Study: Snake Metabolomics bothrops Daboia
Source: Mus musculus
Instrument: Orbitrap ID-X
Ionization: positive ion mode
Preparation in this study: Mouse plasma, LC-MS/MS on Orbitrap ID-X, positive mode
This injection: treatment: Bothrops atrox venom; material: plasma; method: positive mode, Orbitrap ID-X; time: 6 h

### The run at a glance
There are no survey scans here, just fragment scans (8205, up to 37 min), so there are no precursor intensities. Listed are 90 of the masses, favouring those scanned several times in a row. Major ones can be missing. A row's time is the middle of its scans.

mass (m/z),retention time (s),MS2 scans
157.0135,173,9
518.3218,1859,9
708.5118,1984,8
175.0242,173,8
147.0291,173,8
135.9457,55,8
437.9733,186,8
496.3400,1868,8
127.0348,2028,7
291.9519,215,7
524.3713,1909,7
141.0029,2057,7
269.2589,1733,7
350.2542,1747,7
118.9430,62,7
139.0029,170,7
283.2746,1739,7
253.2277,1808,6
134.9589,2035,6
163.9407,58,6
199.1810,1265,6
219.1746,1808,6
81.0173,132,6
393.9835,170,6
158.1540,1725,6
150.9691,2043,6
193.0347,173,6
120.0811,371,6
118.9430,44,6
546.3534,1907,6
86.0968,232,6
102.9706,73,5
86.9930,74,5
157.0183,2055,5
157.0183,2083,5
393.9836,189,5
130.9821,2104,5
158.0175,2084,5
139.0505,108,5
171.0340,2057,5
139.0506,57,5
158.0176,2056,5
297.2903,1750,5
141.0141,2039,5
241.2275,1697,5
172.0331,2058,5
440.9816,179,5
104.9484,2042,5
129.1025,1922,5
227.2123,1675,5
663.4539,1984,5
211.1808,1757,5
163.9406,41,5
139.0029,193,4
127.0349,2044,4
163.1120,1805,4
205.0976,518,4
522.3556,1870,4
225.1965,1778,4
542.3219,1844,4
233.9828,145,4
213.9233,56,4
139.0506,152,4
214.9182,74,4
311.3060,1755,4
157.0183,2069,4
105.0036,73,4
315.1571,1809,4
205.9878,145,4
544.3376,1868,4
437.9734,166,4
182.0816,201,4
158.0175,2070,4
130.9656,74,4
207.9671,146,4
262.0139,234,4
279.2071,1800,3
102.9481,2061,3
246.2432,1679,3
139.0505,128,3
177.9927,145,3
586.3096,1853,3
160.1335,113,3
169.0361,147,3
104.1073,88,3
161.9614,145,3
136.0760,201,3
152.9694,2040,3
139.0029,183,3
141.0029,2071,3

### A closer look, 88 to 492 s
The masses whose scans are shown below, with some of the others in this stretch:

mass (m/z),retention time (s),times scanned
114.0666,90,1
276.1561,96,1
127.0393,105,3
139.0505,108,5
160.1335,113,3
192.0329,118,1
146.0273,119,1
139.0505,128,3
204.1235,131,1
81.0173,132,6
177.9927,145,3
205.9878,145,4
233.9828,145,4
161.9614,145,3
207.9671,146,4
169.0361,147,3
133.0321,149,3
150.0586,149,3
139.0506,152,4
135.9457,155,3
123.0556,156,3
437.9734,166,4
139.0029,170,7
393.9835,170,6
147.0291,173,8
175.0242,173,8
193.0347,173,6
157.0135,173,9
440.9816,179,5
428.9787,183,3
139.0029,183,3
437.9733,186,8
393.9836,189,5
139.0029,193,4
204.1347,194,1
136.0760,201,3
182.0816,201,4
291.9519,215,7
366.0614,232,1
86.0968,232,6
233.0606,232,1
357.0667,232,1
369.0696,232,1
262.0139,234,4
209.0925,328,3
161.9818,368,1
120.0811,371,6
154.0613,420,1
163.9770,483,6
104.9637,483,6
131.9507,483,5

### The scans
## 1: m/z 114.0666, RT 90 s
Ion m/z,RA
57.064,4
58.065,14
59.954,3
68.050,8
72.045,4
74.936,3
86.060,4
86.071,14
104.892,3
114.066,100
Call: C4H8N3O+; most likely C4H7N3O as [M+H]+. No structure assigned.
Chance of each structure: Creatinine, CN1CC(=O)NC1=N as [M+H]+ (35%); Creatine, CN(CC(=O)O)C(=N)N as [M+H-H2O]+ (7%); 4-methyl-1,5-dihydro-1,2,4-triazin-6-one, CN1C=NNC(=O)C1 as [M+H]+ (3%); something else (55%)
Peaks: 58.065 = C3H8N+ (CN2O lost); 72.045 = C3H6NO+ (CH2N2 lost); 86.071 = C3H8N3+ (CO lost); 114.066 = C4H8N3O+ (precursor)

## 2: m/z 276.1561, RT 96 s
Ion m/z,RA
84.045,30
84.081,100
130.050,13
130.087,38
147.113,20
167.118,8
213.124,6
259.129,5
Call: C11H21N3O5, [M+H]+, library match (level 2). SMILES NC(CCCCNC(=O)CCC(N)C(=O)O)C(=O)O No standard was run, so an isomer is possible. (Carboxylic acids and derivatives).
Peaks: 84.045 = C4H6NO+; 84.081 = C5H10N+; 130.050 = C5H8NO3+ (piece *C(=O)CCC(N)C(=O)O); 130.087 = C6H12NO2+ (piece *CCCCC(N)C(=O)O); 147.113 = C6H15N2O2+ (piece *NCCCCC(N)C(=O)O); 167.118 = C9H15N2O+; 213.124 = C10H17N2O3+ (CH5NO2 lost); 259.129 = C11H19N2O5+ (NH3 lost)

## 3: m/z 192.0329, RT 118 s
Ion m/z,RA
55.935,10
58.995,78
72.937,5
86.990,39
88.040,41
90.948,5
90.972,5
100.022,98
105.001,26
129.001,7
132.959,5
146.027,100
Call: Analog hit: a known compound | O=C(O)CC(NCCS)C(=O)O | [M+H]+ | delta -2.0157 | -H2. Likely C6H9NO4S, observed as [M+H]+. The formula is firmer than the structure.
Peaks: 58.995 = C2H3S+; 86.990 = C3H3OS+; 88.040 = C3H6NO2+; 100.022 = C4H6NS+ (C2H4O4 lost); 105.001 = C3H5O2S+ (C3H5NO2 lost); 129.001 = C5H5O2S+ (CH5NO2 lost); 146.027 = C5H8NO2S+ (CH2O2 lost)

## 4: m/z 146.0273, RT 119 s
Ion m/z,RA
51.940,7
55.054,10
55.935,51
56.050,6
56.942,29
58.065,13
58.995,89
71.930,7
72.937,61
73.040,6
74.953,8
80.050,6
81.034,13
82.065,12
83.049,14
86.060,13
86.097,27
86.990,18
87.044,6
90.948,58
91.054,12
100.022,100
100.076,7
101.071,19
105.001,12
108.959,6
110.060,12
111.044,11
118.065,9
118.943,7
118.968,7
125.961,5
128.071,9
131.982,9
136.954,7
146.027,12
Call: Composition C5H8NO2S+; not identified further. Class: Carboxylic acids and derivatives. May be an in-source fragment.
Peaks: 55.054 = C4H7+ (CHNO2S lost); 56.050 = C3H6N+ (C2H2O2S lost); 58.065 = C3H8N+ (C2O2S lost); 58.995 = C2H3S+ (C3H5NO2 lost); 80.050 = C5H6N+ (H2O2S lost); 81.034 = C5H5O+ (H3NOS lost); 82.065 = C5H8N+ (O2S lost); 83.049 = C5H7O+ (HNOS lost); 86.060 = C4H8NO+ (COS lost); 86.990 = C3H3OS+ (C2H5NO lost); 87.044 = C4H7O2+ (CHNS lost); 100.022 = C4H6NS+ (CH2O2 lost); 105.001 = C3H5O2S+ (C2H3N lost); 146.027 = C5H8NO2S+ (precursor)

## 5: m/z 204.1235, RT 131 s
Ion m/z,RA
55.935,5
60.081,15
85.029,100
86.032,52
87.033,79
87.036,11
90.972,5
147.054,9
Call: Composition C9H18NO4+; not identified further.

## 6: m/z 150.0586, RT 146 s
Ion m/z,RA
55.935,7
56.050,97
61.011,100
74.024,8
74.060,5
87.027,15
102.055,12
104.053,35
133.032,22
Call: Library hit: Methionine; C5H11NO2S; [M+H]+; CSCCC(N)C(=O)O. (Organic acids and derivatives / Carboxylic acids and derivatives).
Peaks: 56.050 = C3H6N+ (C2H6O2S lost); 61.011 = C2H5S+ (C3H7NO2 lost); 74.024 = C2H4NO2+ (C3H8S lost); 74.060 = C3H8NO+ (C2H4OS lost); 87.027 = C4H7S+ (CH5NO2 lost); 102.055 = C4H8NO2+ (CH4S lost); 104.053 = C4H10NS+ (CH2O2 lost); 133.032 = C5H9O2S+ (NH3 lost)

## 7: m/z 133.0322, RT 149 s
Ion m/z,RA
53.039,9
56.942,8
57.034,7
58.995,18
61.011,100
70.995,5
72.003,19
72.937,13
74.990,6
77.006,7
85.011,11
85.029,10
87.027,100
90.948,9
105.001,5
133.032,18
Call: Appears at about the same time as scan 6, and the two masses fit one molecule, C5H11NO2S, as [M+H]+ there and [M+H-NH3]+ here. That would make the ion C5H9O2S+.
Chance of each structure for C5H8O2S [M+H]+: 3-methylsulfanyloxolan-2-one, CSC1CCOC1=O (42%); something else (58%)
Peaks: 53.039 = C4H5+ (CH4O2S lost); 57.034 = C3H5O+ (C2H4OS lost); 58.995 = C2H3S+ (C3H6O2 lost); 61.011 = C2H5S+ (C3H4O2 lost); 70.995 = C3H3S+ (C2H6O2 lost); 74.990 = C2H3OS+ (C3H6O lost); 77.006 = C2H5OS+ (C3H4O lost); 85.011 = C4H5S+ (CH4O2 lost); 85.029 = C4H5O2+ (CH4S lost); 87.027 = C4H7S+ (CH2O2 lost); 105.001 = C3H5O2S+ (C2H4 lost); 133.032 = C5H9O2S+ (precursor)

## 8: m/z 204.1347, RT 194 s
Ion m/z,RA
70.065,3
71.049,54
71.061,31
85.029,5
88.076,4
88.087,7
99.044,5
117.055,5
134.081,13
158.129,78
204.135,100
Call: C8H18N3O3+; most likely C8H17N3O3 as [M+H]+. No structure assigned.
Chance of each structure for C8H17N3O3 [M+H]+: CN=C(NC)NCCCC(O)C(=O)O (in silico) (22%); something else (78%)
Peaks: 70.065 = C4H8N+; 71.049 = C4H7O+; 71.061 = C3H7N2+; 85.029 = C4H5O2+; 88.076 = C4H10NO+; 88.087 = C3H10N3+; 99.044 = C5H7O2+; 117.055 = C5H9O3+ (C3H9N3 lost); 134.081 = C5H12NO3+ (C3H6N2 lost); 158.129 = C7H16N3O+ (CH2O2 lost); 204.135 = C8H18N3O3+ (precursor)

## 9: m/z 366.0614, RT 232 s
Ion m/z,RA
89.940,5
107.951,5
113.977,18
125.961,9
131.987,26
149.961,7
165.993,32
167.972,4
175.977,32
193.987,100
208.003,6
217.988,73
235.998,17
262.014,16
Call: Likely inorganic or metal-containing ion.

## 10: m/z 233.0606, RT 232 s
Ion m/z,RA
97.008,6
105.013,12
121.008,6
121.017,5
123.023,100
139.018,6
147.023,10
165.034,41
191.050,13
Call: Neutral losses: C2H2O to 191.050. Tentative formulas, best first: C16H9O2+, score 0.63. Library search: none.

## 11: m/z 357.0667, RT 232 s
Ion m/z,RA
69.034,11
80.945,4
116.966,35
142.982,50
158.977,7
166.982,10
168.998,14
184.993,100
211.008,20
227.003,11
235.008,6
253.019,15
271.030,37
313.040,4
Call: Level 4: C11H17O13+.
Peaks: 69.034 = C4H5O+; 211.008 = C5H7O9+; 235.008 = C7H7O9+; 253.019 = C7H9O10+; 271.030 = C7H11O11+ (C4H6O2 lost); 313.040 = C9H13O12+ (C2H4O lost)

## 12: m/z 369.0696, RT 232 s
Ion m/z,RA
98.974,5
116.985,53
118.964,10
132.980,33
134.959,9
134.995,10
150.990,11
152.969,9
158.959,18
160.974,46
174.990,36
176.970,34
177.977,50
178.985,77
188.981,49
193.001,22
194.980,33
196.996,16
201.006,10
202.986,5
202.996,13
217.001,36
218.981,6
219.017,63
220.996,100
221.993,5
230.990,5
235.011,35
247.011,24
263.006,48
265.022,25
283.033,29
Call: Tentative formulas, best first: C11H18N2O10P+, score 0.54. If right, neutral C11H17N2O10P, [M+H]+. Assuming C11H18N2O10P+: peaks explained: 283.033 C7H12N2O8P+, 265.022 C7H10N2O7P+, 263.006 C7H8N2O7P+, 247.011 C7H8N2O6P+, 235.011 C6H8N2O6P+, 230.990 C4H8O9P+, 220.996 C5H6N2O6P+, 219.017 C6H8N2O5P+, 218.981 C5H4N2O6P+, 217.001 C6H6N2O5P+, 202.996 C3H8O8P+, 202.986 C5H4N2O5P+, 201.006 C6H6N2O4P+, 196.996 C3H6N2O6P+, 194.980 C3H4N2O6P+, 193.001 C4H6N2O5P+, 188.981 C2H6O8P+, 178.985 C3H4N2O5P+, 176.970 C3H2N2O5P+, 174.990 C4H4N2O4P+, 160.974 C3H2N2O4P+, 158.959 C3N2O4P+, 150.990 C2H4N2O4P+, 134.995 C2H4N2O3P+, 132.980 C2H2N2O3P+. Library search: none.

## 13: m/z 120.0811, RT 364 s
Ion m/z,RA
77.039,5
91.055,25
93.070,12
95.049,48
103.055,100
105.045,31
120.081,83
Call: Composition C8H10N+; not identified further.
Peaks: 77.039 = C6H5+ (C2H5N lost); 91.055 = C7H7+ (CH3N lost); 93.070 = C7H9+ (HCN lost); 103.055 = C8H7+ (NH3 lost); 120.081 = C8H10N+ (precursor)

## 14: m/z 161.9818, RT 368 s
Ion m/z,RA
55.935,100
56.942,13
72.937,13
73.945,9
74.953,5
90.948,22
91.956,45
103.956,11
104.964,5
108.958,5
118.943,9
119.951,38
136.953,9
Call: Likely inorganic or metal-containing ion.

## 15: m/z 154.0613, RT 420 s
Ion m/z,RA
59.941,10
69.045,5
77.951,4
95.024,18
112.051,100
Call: C6H8N3O2+; most likely C6H7N3O2 as [M+H]+. No structure assigned.
Chance of each structure for C6H7N3O2 [M+H]+: N-(2-oxo-1H-pyrimidin-6-yl)acetamide, CC(=O)Nc1ccnc(=O)[nH]1 (33%); 1-acetyl-4-aminopyrimidin-2-one, CC(=O)n1ccc(N)nc1=O (7%); something else (60%)
Peaks: 69.045 = C3H5N2+ (C3H3NO2 lost); 95.024 = C4H3N2O+ (C2H5NO lost); 112.051 = C4H6N3O+ (C2H2O lost)

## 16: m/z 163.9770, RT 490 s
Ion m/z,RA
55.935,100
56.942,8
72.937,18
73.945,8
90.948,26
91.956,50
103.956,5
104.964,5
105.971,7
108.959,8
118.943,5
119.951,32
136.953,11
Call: Likely inorganic or metal-containing ion.

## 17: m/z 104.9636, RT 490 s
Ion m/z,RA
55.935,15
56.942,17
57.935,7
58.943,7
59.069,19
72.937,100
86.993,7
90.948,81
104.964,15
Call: Likely inorganic or metal-containing ion.

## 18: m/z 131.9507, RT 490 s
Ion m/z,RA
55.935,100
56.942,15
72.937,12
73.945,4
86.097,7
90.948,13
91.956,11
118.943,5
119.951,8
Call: Likely inorganic or metal-containing ion.

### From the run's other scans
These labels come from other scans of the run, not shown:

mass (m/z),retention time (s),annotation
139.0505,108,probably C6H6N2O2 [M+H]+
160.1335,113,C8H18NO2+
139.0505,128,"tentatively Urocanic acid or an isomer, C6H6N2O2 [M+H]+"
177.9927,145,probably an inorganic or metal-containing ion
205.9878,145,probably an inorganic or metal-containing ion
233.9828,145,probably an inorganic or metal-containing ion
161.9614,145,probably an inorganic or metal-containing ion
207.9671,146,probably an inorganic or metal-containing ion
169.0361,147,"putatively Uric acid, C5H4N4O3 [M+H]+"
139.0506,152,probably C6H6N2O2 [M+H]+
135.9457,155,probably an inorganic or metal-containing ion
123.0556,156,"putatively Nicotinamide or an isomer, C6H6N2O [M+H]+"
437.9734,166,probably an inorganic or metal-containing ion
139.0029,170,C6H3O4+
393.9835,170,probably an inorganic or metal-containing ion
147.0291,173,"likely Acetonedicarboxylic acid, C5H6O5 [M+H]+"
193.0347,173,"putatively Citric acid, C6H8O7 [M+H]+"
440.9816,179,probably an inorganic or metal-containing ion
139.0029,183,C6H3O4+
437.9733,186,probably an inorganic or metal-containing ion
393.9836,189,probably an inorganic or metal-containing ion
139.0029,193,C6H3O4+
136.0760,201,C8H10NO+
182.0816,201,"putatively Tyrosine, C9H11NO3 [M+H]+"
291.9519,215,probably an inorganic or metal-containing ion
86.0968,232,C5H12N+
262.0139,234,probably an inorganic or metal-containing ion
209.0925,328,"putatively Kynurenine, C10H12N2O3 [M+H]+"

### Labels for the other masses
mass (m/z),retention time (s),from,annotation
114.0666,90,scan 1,probably C4H7N3O [M+H]+
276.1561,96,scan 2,"putatively NC(CCCCNC(=O)CCC(N)C(=O)O)C(=O)O, C11H21N3O5 [M+H]+"
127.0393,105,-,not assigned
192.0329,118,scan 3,probably C6H9NO4S [M+H]+
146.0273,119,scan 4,C5H8NO2S+
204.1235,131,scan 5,probably C9H18NO4+
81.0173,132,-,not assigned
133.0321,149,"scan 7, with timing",probably [M+H-NH3]+ of the molecule that gives 150.0586 (putatively Methionine)
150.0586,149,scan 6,"putatively Methionine, C5H11NO2S [M+H]+"
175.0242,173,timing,probably [M+H-H2O]+ of the molecule that gives 193.0347 (putatively Citric acid)
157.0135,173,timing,probably [M+H-2H2O]+ of the molecule that gives 193.0347 (putatively Citric acid)
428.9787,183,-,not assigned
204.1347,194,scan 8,probably C8H17N3O3 [M+H]+
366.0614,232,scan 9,probably an inorganic or metal-containing ion
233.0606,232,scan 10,not assigned
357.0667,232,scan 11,C11H17O13+
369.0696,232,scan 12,not assigned
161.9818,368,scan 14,probably an inorganic or metal-containing ion
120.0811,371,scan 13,C8H10N+
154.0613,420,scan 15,probably C6H7N3O2 [M+H]+
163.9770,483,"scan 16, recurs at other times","probably an inorganic or metal-containing ion (perhaps background, or a peak's tail)"
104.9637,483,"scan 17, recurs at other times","probably an inorganic or metal-containing ion (perhaps background, or a peak's tail)"
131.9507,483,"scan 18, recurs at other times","probably an inorganic or metal-containing ion (perhaps background, or a peak's tail)"

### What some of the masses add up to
- At 149 s, 2 masses probably come from one molecule, putatively Methionine (C5H11NO2S): 150.0586 [M+H]+ and 133.0321 [M+H-NH3]+.
- At 173 s, 3 masses probably come from one molecule, putatively Citric acid (C6H8O7): 193.0347 [M+H]+, 175.0242 [M+H-H2O]+ and 157.0135 [M+H-2H2O]+.